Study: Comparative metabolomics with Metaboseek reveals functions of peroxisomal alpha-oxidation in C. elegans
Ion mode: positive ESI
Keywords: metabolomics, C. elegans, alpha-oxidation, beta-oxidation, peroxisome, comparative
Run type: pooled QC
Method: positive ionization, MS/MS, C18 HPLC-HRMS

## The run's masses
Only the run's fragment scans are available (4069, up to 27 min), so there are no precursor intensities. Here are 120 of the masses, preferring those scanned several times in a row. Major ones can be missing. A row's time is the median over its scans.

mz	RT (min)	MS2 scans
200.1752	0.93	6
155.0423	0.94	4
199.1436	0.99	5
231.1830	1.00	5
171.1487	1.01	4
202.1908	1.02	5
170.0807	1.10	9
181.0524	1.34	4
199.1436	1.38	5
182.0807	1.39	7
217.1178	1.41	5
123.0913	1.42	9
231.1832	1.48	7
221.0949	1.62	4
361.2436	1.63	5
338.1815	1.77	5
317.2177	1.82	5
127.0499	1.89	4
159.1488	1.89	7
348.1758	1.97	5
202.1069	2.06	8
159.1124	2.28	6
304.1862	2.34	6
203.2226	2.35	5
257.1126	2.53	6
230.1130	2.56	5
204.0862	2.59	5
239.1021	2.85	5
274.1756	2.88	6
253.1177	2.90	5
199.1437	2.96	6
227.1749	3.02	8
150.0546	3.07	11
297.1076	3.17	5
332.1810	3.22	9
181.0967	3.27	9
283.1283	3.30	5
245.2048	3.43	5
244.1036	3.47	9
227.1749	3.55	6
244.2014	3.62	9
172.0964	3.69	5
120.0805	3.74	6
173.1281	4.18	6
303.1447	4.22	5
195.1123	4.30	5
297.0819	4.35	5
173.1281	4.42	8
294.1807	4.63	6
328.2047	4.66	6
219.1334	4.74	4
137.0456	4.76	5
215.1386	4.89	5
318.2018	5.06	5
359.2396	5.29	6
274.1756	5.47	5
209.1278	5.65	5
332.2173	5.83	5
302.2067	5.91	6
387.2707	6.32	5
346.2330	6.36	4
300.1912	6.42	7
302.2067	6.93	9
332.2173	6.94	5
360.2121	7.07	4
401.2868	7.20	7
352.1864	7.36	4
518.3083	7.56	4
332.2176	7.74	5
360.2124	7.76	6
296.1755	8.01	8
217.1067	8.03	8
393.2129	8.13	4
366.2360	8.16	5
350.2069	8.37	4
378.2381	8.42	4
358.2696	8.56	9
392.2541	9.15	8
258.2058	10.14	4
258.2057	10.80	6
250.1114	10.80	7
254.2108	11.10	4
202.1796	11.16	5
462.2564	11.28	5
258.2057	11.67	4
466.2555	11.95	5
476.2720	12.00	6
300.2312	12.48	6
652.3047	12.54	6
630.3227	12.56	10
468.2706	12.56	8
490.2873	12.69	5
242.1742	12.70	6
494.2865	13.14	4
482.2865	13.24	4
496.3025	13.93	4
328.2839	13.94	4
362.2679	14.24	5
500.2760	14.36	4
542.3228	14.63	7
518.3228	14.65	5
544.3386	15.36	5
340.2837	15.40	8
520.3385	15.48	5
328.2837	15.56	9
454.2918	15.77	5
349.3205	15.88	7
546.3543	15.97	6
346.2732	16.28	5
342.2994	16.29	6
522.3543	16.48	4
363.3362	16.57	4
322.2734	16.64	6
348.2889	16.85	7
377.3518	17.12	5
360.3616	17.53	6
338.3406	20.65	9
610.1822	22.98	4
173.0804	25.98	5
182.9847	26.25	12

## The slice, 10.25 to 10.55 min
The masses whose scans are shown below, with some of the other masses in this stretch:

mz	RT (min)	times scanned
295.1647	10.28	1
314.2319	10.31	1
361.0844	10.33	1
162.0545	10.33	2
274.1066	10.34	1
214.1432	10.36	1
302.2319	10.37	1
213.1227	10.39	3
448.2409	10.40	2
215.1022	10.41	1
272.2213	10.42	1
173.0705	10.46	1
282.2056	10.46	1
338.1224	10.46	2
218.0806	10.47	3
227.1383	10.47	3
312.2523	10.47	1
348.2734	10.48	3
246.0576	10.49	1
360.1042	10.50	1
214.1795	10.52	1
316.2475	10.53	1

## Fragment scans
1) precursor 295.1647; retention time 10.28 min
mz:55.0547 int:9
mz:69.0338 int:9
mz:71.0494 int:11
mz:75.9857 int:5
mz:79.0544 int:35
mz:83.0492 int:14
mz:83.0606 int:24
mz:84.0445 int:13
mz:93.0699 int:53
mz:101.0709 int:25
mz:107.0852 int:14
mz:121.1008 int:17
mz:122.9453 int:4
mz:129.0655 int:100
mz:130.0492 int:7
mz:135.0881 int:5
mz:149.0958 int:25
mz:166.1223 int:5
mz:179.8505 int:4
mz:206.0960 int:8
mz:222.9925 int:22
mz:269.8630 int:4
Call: Ion C15H23N2O4+, likely [M+H]+ of C15H22N2O4; structure open. Likely class: Carboxylic acids and derivatives.
Peak assignments:
- 55.0547 C4H7+
- 69.0338 C4H5O+
- 71.0494 C4H7O+
- 79.0544 C6H7+
- 83.0492 C5H7O+
- 83.0606 C4H7N2+
- 84.0445 C4H6NO+
- 93.0699 C7H9+
- 101.0709 C4H9N2O+
- 107.0852 C8H11+
- 121.1008 C9H13+
- 129.0655 C5H9N2O2+
- 130.0492 C5H8NO3+
- 149.0958 C10H13O+
- 166.1223 C10H16NO+
- 206.0960 C15H12N+

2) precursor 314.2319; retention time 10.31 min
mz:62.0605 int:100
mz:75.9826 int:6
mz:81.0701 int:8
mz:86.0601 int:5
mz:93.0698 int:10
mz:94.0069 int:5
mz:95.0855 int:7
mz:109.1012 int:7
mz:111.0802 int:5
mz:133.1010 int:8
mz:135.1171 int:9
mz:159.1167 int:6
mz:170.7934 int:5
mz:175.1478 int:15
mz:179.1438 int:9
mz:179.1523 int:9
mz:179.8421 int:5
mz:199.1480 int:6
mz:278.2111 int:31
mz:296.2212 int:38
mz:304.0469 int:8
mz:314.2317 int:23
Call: Ion formula C17H32NO4+; adduct and structure open.
Peak assignments:
- 62.0605 C2H8NO+
- 81.0701 C6H9+
- 86.0601 C4H8NO+
- 93.0698 C7H9+
- 95.0855 C7H11+
- 109.1012 C8H13+
- 111.0802 C7H11O+
- 133.1010 C10H13+
- 135.1171 C10H15+
- 159.1167 C12H15+
- 199.1480 C15H19+
- 278.2111 C17H28NO2+ (2 H2O lost)
- 296.2212 C17H30NO3+ (H2O lost)
- 314.2317 precursor

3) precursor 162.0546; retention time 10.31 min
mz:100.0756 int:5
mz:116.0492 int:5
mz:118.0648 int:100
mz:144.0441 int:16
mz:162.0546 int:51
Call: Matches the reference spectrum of Indole-3-carboxylic acid. Formula C9H7NO2, ion [M+H]+, structure O=C(O)c1c[nH]c2ccccc12. (Indoles and derivatives).
Peak assignments:
- 116.0492 C8H6N+ (CH2O2 lost)
- 118.0648 C8H8N+ (CO2 lost)
- 144.0441 C9H6NO+ (H2O lost)
- 162.0546 precursor

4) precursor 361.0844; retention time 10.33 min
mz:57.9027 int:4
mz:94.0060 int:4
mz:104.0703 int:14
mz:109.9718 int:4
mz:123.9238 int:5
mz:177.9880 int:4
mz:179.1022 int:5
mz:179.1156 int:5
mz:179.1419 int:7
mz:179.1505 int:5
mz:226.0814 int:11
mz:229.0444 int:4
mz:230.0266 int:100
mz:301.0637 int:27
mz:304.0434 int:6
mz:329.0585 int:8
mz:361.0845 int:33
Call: Mass differences fit C2H4O2 to 301.0637. Small ions: 104.0703 C4H10NO2+.

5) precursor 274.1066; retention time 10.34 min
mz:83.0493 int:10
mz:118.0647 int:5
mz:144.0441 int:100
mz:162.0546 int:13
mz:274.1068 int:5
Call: Ion formula C15H16NO4+; adduct and structure open. Likely class: Indoles and derivatives.
Peak assignments:
- 83.0493 C5H7O+
- 118.0647 C8H8N+
- 144.0441 C9H6NO+
- 162.0546 C9H8NO2+
- 274.1068 precursor

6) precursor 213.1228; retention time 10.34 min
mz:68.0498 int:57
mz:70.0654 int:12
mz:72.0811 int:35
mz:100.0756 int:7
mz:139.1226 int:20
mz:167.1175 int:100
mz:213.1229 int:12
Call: Ion C10H17N2O3+, likely [M+H]+ of C10H16N2O3; structure open. Likely class: Carboxylic acids and derivatives.
Peak assignments:
- 68.0498 C4H6N+
- 70.0654 C4H8N+
- 72.0811 C4H10N+
- 100.0756 C5H10NO+
- 139.1226 C8H15N2+ (C2H2O3 lost)
- 167.1175 C9H15N2O+ (CH2O2 lost)
- 213.1229 precursor
Ranked candidates for C10H16N2O3 [M+H]+:
- CC(C)C(NC(=O)C1CCC=N1)C(=O)O (in silico): 0.14
- something else: 0.86

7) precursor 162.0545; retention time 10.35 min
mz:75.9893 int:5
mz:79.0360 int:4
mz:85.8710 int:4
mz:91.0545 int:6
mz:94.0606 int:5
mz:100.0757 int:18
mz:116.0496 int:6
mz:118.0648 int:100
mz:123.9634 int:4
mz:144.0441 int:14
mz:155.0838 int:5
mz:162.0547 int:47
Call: Likely Indole-3-carboxylic acid, O=C(O)c1c[nH]c2ccccc12 or a close isomer (C9H7NO2, [M+H]+). Likely class: Indoles and derivatives.
Peak assignments:
- 91.0545 C7H7+ (C2HNO2 lost)
- 116.0496 C8H6N+ (CH2O2 lost)
- 118.0648 C8H8N+ (CO2 lost)
- 144.0441 C9H6NO+ (H2O lost)
- 162.0547 precursor

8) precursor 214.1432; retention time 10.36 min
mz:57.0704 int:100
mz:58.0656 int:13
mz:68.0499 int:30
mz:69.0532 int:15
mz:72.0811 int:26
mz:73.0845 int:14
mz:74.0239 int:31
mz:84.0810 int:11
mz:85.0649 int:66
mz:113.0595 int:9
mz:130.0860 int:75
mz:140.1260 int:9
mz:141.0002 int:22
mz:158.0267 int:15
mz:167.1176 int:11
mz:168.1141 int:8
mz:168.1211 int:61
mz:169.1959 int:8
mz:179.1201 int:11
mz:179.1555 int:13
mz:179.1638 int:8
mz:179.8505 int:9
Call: Ion C11H20NO3+, likely [M+H]+ of C11H19NO3; structure open.
Peak assignments:
- 57.0704 C4H9+
- 58.0656 C3H8N+
- 68.0499 C4H6N+
- 72.0811 C4H10N+
- 74.0239 C2H4NO2+
- 84.0810 C5H10N+
- 85.0649 C5H9O+
- 113.0595 C6H9O2+
- 130.0860 C6H12NO2+ (C5H8O lost)

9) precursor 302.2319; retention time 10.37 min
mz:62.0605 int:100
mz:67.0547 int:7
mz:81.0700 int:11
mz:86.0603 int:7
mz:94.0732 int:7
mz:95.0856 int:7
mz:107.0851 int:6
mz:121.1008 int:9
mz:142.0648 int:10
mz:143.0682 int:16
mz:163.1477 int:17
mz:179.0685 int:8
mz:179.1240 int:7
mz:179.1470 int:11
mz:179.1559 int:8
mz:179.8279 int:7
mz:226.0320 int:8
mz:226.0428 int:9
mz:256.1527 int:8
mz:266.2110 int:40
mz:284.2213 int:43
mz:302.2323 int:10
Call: Ion C16H32NO4+, likely [M+H]+ of C16H31NO4; structure open.
Peak assignments:
- 62.0605 C2H8NO+
- 67.0547 C5H7+
- 81.0700 C6H9+
- 86.0603 C4H8NO+
- 95.0856 C7H11+
- 107.0851 C8H11+
- 121.1008 C9H13+
- 163.1477 C12H19+
- 266.2110 C16H28NO2+ (2 H2O lost)
- 284.2213 C16H30NO3+ (H2O lost)
- 302.2323 precursor
Ranked candidates for C16H31NO4 [M+H]+:
- O=C(O)CCCCCCCCCCCCC(=O)NCCO (in silico): 0.13
- something else: 0.87

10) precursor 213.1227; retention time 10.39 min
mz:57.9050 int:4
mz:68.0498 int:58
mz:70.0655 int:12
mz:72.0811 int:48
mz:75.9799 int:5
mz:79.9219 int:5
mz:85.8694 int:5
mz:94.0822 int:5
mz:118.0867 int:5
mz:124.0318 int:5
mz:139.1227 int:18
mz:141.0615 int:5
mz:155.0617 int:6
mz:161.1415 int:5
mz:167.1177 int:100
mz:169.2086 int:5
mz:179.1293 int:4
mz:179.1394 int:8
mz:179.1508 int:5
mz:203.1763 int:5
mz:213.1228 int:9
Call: Ion C10H17N2O3+, likely [M+H]+ of C10H16N2O3; structure open. Likely class: Carboxylic acids and derivatives.
Peak assignments:
- 68.0498 C4H6N+
- 70.0655 C4H8N+
- 72.0811 C4H10N+
- 118.0867 C5H12NO2+ (C5H5NO lost)
- 139.1227 C8H15N2+ (C2H2O3 lost)
- 167.1177 C9H15N2O+ (CH2O2 lost)
- 213.1228 precursor
Ranked candidates for C10H16N2O3 [M+H]+:
- CC(C)C(NC(=O)C1CCC=N1)C(=O)O (in silico): 0.14
- something else: 0.86

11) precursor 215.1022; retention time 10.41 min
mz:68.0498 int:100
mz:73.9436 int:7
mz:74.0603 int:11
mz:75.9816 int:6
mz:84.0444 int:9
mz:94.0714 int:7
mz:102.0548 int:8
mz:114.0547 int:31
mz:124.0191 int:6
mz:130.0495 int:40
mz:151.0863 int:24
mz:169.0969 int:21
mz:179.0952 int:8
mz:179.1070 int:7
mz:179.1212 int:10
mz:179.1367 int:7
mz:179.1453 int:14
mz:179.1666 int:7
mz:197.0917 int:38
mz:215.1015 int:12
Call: Ion C9H15N2O4+, likely [M+H]+ of C9H14N2O4; structure open. Likely class: Carboxylic acids and derivatives.
Peak assignments:
- 68.0498 C4H6N+
- 74.0603 C3H8NO+
- 84.0444 C4H6NO+
- 102.0548 C4H8NO2+
- 114.0547 C5H8NO2+
- 130.0495 C5H8NO3+ (C4H7NO lost)
- 151.0863 C8H11N2O+ (CH2O2 + H2O lost)
- 169.0969 C8H13N2O2+ (CH2O2 lost)
- 197.0917 C9H13N2O3+ (H2O lost)
- 215.1015 precursor

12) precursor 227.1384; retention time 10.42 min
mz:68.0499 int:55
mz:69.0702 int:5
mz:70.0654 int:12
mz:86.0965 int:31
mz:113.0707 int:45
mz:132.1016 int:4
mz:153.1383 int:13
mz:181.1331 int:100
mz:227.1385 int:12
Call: Ion C11H19N2O3+, likely [M+H]+ of C11H18N2O3; structure open. Likely class: Carboxylic acids and derivatives.
Peak assignments:
- 68.0499 C4H6N+
- 69.0702 C5H9+
- 70.0654 C4H8N+
- 86.0965 C5H12N+
- 113.0707 C5H9N2O+
- 132.1016 C6H14NO2+ (C5H5NO lost)
- 153.1383 C9H17N2+ (C2H2O3 lost)
- 181.1331 C10H17N2O+ (CH2O2 lost)
- 227.1385 precursor

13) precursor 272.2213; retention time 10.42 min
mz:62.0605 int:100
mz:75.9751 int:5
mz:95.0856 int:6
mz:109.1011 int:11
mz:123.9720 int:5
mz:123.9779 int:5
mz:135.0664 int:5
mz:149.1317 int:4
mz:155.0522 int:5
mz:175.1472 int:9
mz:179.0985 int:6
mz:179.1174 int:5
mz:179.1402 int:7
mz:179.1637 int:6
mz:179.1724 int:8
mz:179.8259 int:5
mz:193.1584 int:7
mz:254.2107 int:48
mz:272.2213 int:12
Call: Ion C15H30NO3+, likely [M+H]+ of C15H29NO3; structure open.
Peak assignments:
- 62.0605 C2H8NO+
- 95.0856 C7H11+
- 109.1011 C8H13+
- 149.1317 C11H17+
- 175.1472 C13H19+
- 193.1584 C13H21O+
- 254.2107 C15H28NO2+ (H2O lost)
- 272.2213 precursor
Ranked candidates for C15H29NO3 [M+H]+:
- CC(=O)CCCCCCCCCCC(=O)NCCO (in silico): 0.14
- something else: 0.86

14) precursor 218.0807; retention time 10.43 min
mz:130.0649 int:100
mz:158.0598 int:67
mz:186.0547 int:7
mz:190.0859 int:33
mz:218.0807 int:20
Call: Ion formula C12H12NO3+; adduct and structure open. Likely class: Indoles and derivatives.
Peak assignments:
- 130.0649 C9H8N+ (C3H4O3 lost)
- 158.0598 C10H8NO+ (C2H4O2 lost)
- 186.0547 C11H8NO2+ (CH4O lost)
- 190.0859 C11H12NO2+ (CO lost)
- 218.0807 precursor

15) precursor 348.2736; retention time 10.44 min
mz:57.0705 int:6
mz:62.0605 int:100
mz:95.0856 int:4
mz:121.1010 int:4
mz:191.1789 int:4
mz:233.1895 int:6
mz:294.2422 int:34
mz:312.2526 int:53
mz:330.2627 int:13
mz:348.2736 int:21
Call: Ion C18H38NO5+, likely [M+H]+ of C18H37NO5; structure open.
Peak assignments:
- 57.0705 C4H9+
- 62.0605 C2H8NO+
- 95.0856 C7H11+
- 121.1010 C9H13+
- 191.1789 C14H23+
- 233.1895 C16H25O+
- 294.2422 C18H32NO2+ (3 H2O lost)
- 312.2526 C18H34NO3+ (2 H2O lost)
- 330.2627 C18H36NO4+ (H2O lost)
- 348.2736 precursor

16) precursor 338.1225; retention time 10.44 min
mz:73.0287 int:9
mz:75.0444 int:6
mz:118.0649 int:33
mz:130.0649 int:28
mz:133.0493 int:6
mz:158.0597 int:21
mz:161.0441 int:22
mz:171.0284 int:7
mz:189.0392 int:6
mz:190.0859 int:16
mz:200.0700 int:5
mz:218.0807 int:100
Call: Ion C16H20NO7+, likely [M+H]+ of C16H19NO7; structure open.
Peak assignments:
- 73.0287 C3H5O2+
- 75.0444 C3H7O2+
- 118.0649 C8H8N+
- 130.0649 C9H8N+
- 133.0493 C5H9O4+
- 158.0597 C10H8NO+
- 161.0441 C6H9O5+
- 171.0284 C7H7O5+
- 189.0392 C7H9O6+
- 190.0859 C11H12NO2+
- 200.0700 C12H10NO2+
- 218.0807 C12H12NO3+

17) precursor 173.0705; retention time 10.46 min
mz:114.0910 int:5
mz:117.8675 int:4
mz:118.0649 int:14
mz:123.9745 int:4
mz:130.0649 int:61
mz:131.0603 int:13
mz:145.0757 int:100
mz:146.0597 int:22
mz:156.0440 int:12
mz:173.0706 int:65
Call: Ion formula C10H9N2O+; adduct and structure open.
Peak assignments:
- 118.0649 C8H8N+ (C2HNO lost)
- 130.0649 C9H8N+ (HNCO lost)
- 131.0603 C8H7N2+ (C2H2O lost)
- 145.0757 C9H9N2+ (CO lost)
- 146.0597 C9H8NO+ (HCN lost)
- 156.0440 C10H6NO+ (NH3 lost)
- 173.0706 precursor

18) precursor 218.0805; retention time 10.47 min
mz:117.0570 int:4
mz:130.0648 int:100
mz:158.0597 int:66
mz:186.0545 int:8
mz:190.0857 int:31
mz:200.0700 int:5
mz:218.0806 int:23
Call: Ion formula C12H12NO3+; adduct and structure open. Likely class: Indoles and derivatives.
Peak assignments:
- 130.0648 C9H8N+ (C3H4O3 lost)
- 158.0597 C10H8NO+ (C2H4O2 lost)
- 186.0545 C11H8NO2+ (CH4O lost)
- 190.0857 C11H12NO2+ (CO lost)
- 200.0700 C12H10NO2+ (H2O lost)
- 218.0806 precursor

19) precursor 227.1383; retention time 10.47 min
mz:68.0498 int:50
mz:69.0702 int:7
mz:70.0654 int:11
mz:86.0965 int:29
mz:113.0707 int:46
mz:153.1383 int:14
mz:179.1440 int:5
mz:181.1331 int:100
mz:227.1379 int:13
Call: Ion C11H19N2O3+, likely [M+H]+ of C11H18N2O3; structure open. Likely class: Carboxylic acids and derivatives.
Peak assignments:
- 68.0498 C4H6N+
- 69.0702 C5H9+
- 70.0654 C4H8N+
- 86.0965 C5H12N+
- 113.0707 C5H9N2O+
- 153.1383 C9H17N2+ (C2H2O3 lost)
- 181.1331 C10H17N2O+ (CH2O2 lost)
- 227.1379 precursor

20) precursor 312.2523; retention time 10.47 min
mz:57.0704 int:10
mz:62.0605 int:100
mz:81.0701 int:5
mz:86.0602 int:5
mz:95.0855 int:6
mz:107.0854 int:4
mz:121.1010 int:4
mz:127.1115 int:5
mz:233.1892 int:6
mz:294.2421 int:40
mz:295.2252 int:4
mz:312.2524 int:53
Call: Tentatively the lipid NAE 16:2;O (C18H33NO3, [M+H]+).
Peak assignments:
- 57.0704 C4H9+
- 62.0605 C2H8NO+
- 81.0701 C6H9+
- 86.0602 C4H8NO+
- 95.0855 C7H11+
- 107.0854 C8H11+
- 121.1010 C9H13+
- 127.1115 C8H15O+
- 233.1892 C16H25O+
- 294.2421 C18H32NO2+ (H2O lost)
- 312.2524 precursor

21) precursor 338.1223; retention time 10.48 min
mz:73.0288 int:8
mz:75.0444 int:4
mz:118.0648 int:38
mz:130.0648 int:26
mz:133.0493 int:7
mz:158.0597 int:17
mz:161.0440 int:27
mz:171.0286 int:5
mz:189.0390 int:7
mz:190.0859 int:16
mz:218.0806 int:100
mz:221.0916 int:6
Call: Ion C16H20NO7+, likely [M+H]+ of C16H19NO7; structure open.
Peak assignments:
- 73.0288 C3H5O2+
- 75.0444 C3H7O2+
- 118.0648 C8H8N+
- 130.0648 C9H8N+
- 133.0493 C5H9O4+
- 158.0597 C10H8NO+
- 161.0440 C6H9O5+
- 171.0286 C7H7O5+
- 189.0390 C7H9O6+
- 190.0859 C11H12NO2+
- 218.0806 C12H12NO3+

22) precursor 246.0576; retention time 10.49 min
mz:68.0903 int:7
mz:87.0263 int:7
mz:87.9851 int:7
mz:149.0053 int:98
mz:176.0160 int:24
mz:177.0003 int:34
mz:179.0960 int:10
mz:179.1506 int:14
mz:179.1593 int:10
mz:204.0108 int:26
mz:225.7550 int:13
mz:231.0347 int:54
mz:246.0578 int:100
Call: Mass differences fit C3H6 to 204.0108. Candidate ion formulas, none certain: C13H12NO2S+ 0.89; C7H13NNaO7+ 0.10. Assuming C13H12NO2S+: assigned product ions: 204.0108 C10H6NO2S+, 177.0003 C9H5O2S+, 176.0160 C9H6NOS+, 149.0053 C8H5OS+, 87.9851 C2H2NOS+, 87.0263 C4H7S+.

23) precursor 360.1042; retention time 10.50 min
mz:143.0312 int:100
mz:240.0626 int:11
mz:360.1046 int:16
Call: Elutes with scan 16, and together they fit one molecule, C16H19NO7, as [M+H]+ there and [M+Na]+ here. That would make the ion C16H19NNaO7+.
Peak assignments:
- 143.0312 C4H8NaO4+
- 240.0626 C12H11NNaO3+
- 360.1046 precursor

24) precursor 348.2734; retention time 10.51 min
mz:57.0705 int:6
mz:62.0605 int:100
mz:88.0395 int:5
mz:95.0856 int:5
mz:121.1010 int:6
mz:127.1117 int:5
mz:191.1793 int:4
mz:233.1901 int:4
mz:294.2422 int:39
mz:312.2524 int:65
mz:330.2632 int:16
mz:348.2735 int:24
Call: Ion C18H38NO5+, likely [M+H]+ of C18H37NO5; structure open.
Peak assignments:
- 57.0705 C4H9+
- 62.0605 C2H8NO+
- 88.0395 C3H6NO2+
- 95.0856 C7H11+
- 121.1010 C9H13+
- 127.1117 C8H15O+
- 191.1793 C14H23+
- 233.1901 C16H25O+
- 294.2422 C18H32NO2+ (3 H2O lost)
- 312.2524 C18H34NO3+ (2 H2O lost)
- 330.2632 C18H36NO4+ (H2O lost)
- 348.2735 precursor

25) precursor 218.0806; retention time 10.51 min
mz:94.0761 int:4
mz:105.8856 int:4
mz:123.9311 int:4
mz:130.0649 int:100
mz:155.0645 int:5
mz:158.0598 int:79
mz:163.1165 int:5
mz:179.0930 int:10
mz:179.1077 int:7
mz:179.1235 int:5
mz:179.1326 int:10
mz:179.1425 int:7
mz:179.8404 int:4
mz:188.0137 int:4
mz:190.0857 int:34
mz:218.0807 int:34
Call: Best ion formula, uncertain: C12H12NO3+. The call may need more than this one scan.
Peak assignments:
- 130.0649 C9H8N+ (C3H4O3 lost)
- 158.0598 C10H8NO+ (C2H4O2 lost)
- 190.0857 C11H12NO2+ (CO lost)
- 218.0807 precursor

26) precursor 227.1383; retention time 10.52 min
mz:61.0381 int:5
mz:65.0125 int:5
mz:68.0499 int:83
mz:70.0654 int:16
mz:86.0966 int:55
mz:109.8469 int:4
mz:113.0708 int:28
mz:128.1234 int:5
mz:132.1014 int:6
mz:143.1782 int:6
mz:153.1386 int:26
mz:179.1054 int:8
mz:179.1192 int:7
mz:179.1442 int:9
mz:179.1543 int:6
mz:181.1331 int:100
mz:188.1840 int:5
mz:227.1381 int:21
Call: Ion C11H19N2O3+, likely [M+H]+ of C11H18N2O3; structure open. Likely class: Carboxylic acids and derivatives.
Peak assignments:
- 65.0125 C3HN2+
- 68.0499 C4H6N+
- 70.0654 C4H8N+
- 86.0966 C5H12N+
- 113.0708 C5H9N2O+
- 132.1014 C6H14NO2+ (C5H5NO lost)
- 153.1386 C9H17N2+ (C2H2O3 lost)
- 181.1331 C10H17N2O+ (CH2O2 lost)
- 227.1381 precursor

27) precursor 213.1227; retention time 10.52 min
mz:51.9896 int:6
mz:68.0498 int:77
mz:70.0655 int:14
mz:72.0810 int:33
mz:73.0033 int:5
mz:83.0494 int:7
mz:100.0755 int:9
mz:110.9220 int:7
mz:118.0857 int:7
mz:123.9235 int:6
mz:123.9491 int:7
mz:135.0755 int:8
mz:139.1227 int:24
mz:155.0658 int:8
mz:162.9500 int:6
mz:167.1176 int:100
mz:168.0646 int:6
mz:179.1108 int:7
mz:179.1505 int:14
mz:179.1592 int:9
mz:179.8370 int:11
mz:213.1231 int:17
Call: Ion C10H17N2O3+, likely [M+H]+ of C10H16N2O3; structure open. Likely class: Carboxylic acids and derivatives.
Peak assignments:
- 68.0498 C4H6N+
- 70.0655 C4H8N+
- 72.0810 C4H10N+
- 83.0494 C5H7O+
- 100.0755 C5H10NO+
- 118.0857 C5H12NO2+ (C5H5NO lost)
- 135.0755 C4H11N2O3+ (C6H6 lost)
- 139.1227 C8H15N2+ (C2H2O3 lost)
- 167.1176 C9H15N2O+ (CH2O2 lost)
- 168.0646 C8H10NO3+ (C2H7N lost)
- 213.1231 precursor
Ranked candidates for C10H16N2O3 [M+H]+:
- CC(C)C(NC(=O)C1CCC=N1)C(=O)O (in silico): 0.14
- something else: 0.86

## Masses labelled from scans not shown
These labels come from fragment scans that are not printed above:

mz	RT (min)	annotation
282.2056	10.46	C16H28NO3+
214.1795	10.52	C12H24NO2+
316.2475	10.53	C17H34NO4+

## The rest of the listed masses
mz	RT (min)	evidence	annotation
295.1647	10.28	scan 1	probably C15H22N2O4 [M+H]+
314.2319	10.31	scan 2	C17H32NO4+
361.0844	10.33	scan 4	no label
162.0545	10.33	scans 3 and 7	putatively Indole-3-carboxylic acid, C9H7NO2 [M+H]+
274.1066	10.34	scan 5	C15H16NO4+
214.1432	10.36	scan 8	probably C11H19NO3 [M+H]+
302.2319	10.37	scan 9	probably C16H31NO4 [M+H]+
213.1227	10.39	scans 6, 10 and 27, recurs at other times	probably C10H16N2O3 [M+H]+ (perhaps background, or a peak's tail)
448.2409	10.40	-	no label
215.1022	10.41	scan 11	probably C9H14N2O4 [M+H]+
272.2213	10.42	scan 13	probably C15H29NO3 [M+H]+
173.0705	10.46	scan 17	C10H9N2O+
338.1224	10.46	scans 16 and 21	probably C16H19NO7 [M+H]+
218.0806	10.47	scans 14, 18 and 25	C12H12NO3+
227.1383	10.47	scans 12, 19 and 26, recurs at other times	probably C11H18N2O3 [M+H]+ (perhaps background, or a peak's tail)
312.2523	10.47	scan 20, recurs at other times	tentatively NAE 16:2;O, C18H33NO3 [M+H]+ (perhaps background, or a peak's tail)
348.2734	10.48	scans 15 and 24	probably C18H37NO5 [M+H]+
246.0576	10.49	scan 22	no label
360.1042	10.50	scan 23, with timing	probably [M+Na]+ of the molecule that gives 338.1224 (C16H19NO7)

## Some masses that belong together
- At 10.46 min, 2 masses probably come from one molecule, C16H19NO7: 338.1224 [M+H]+ and 360.1042 [M+Na]+.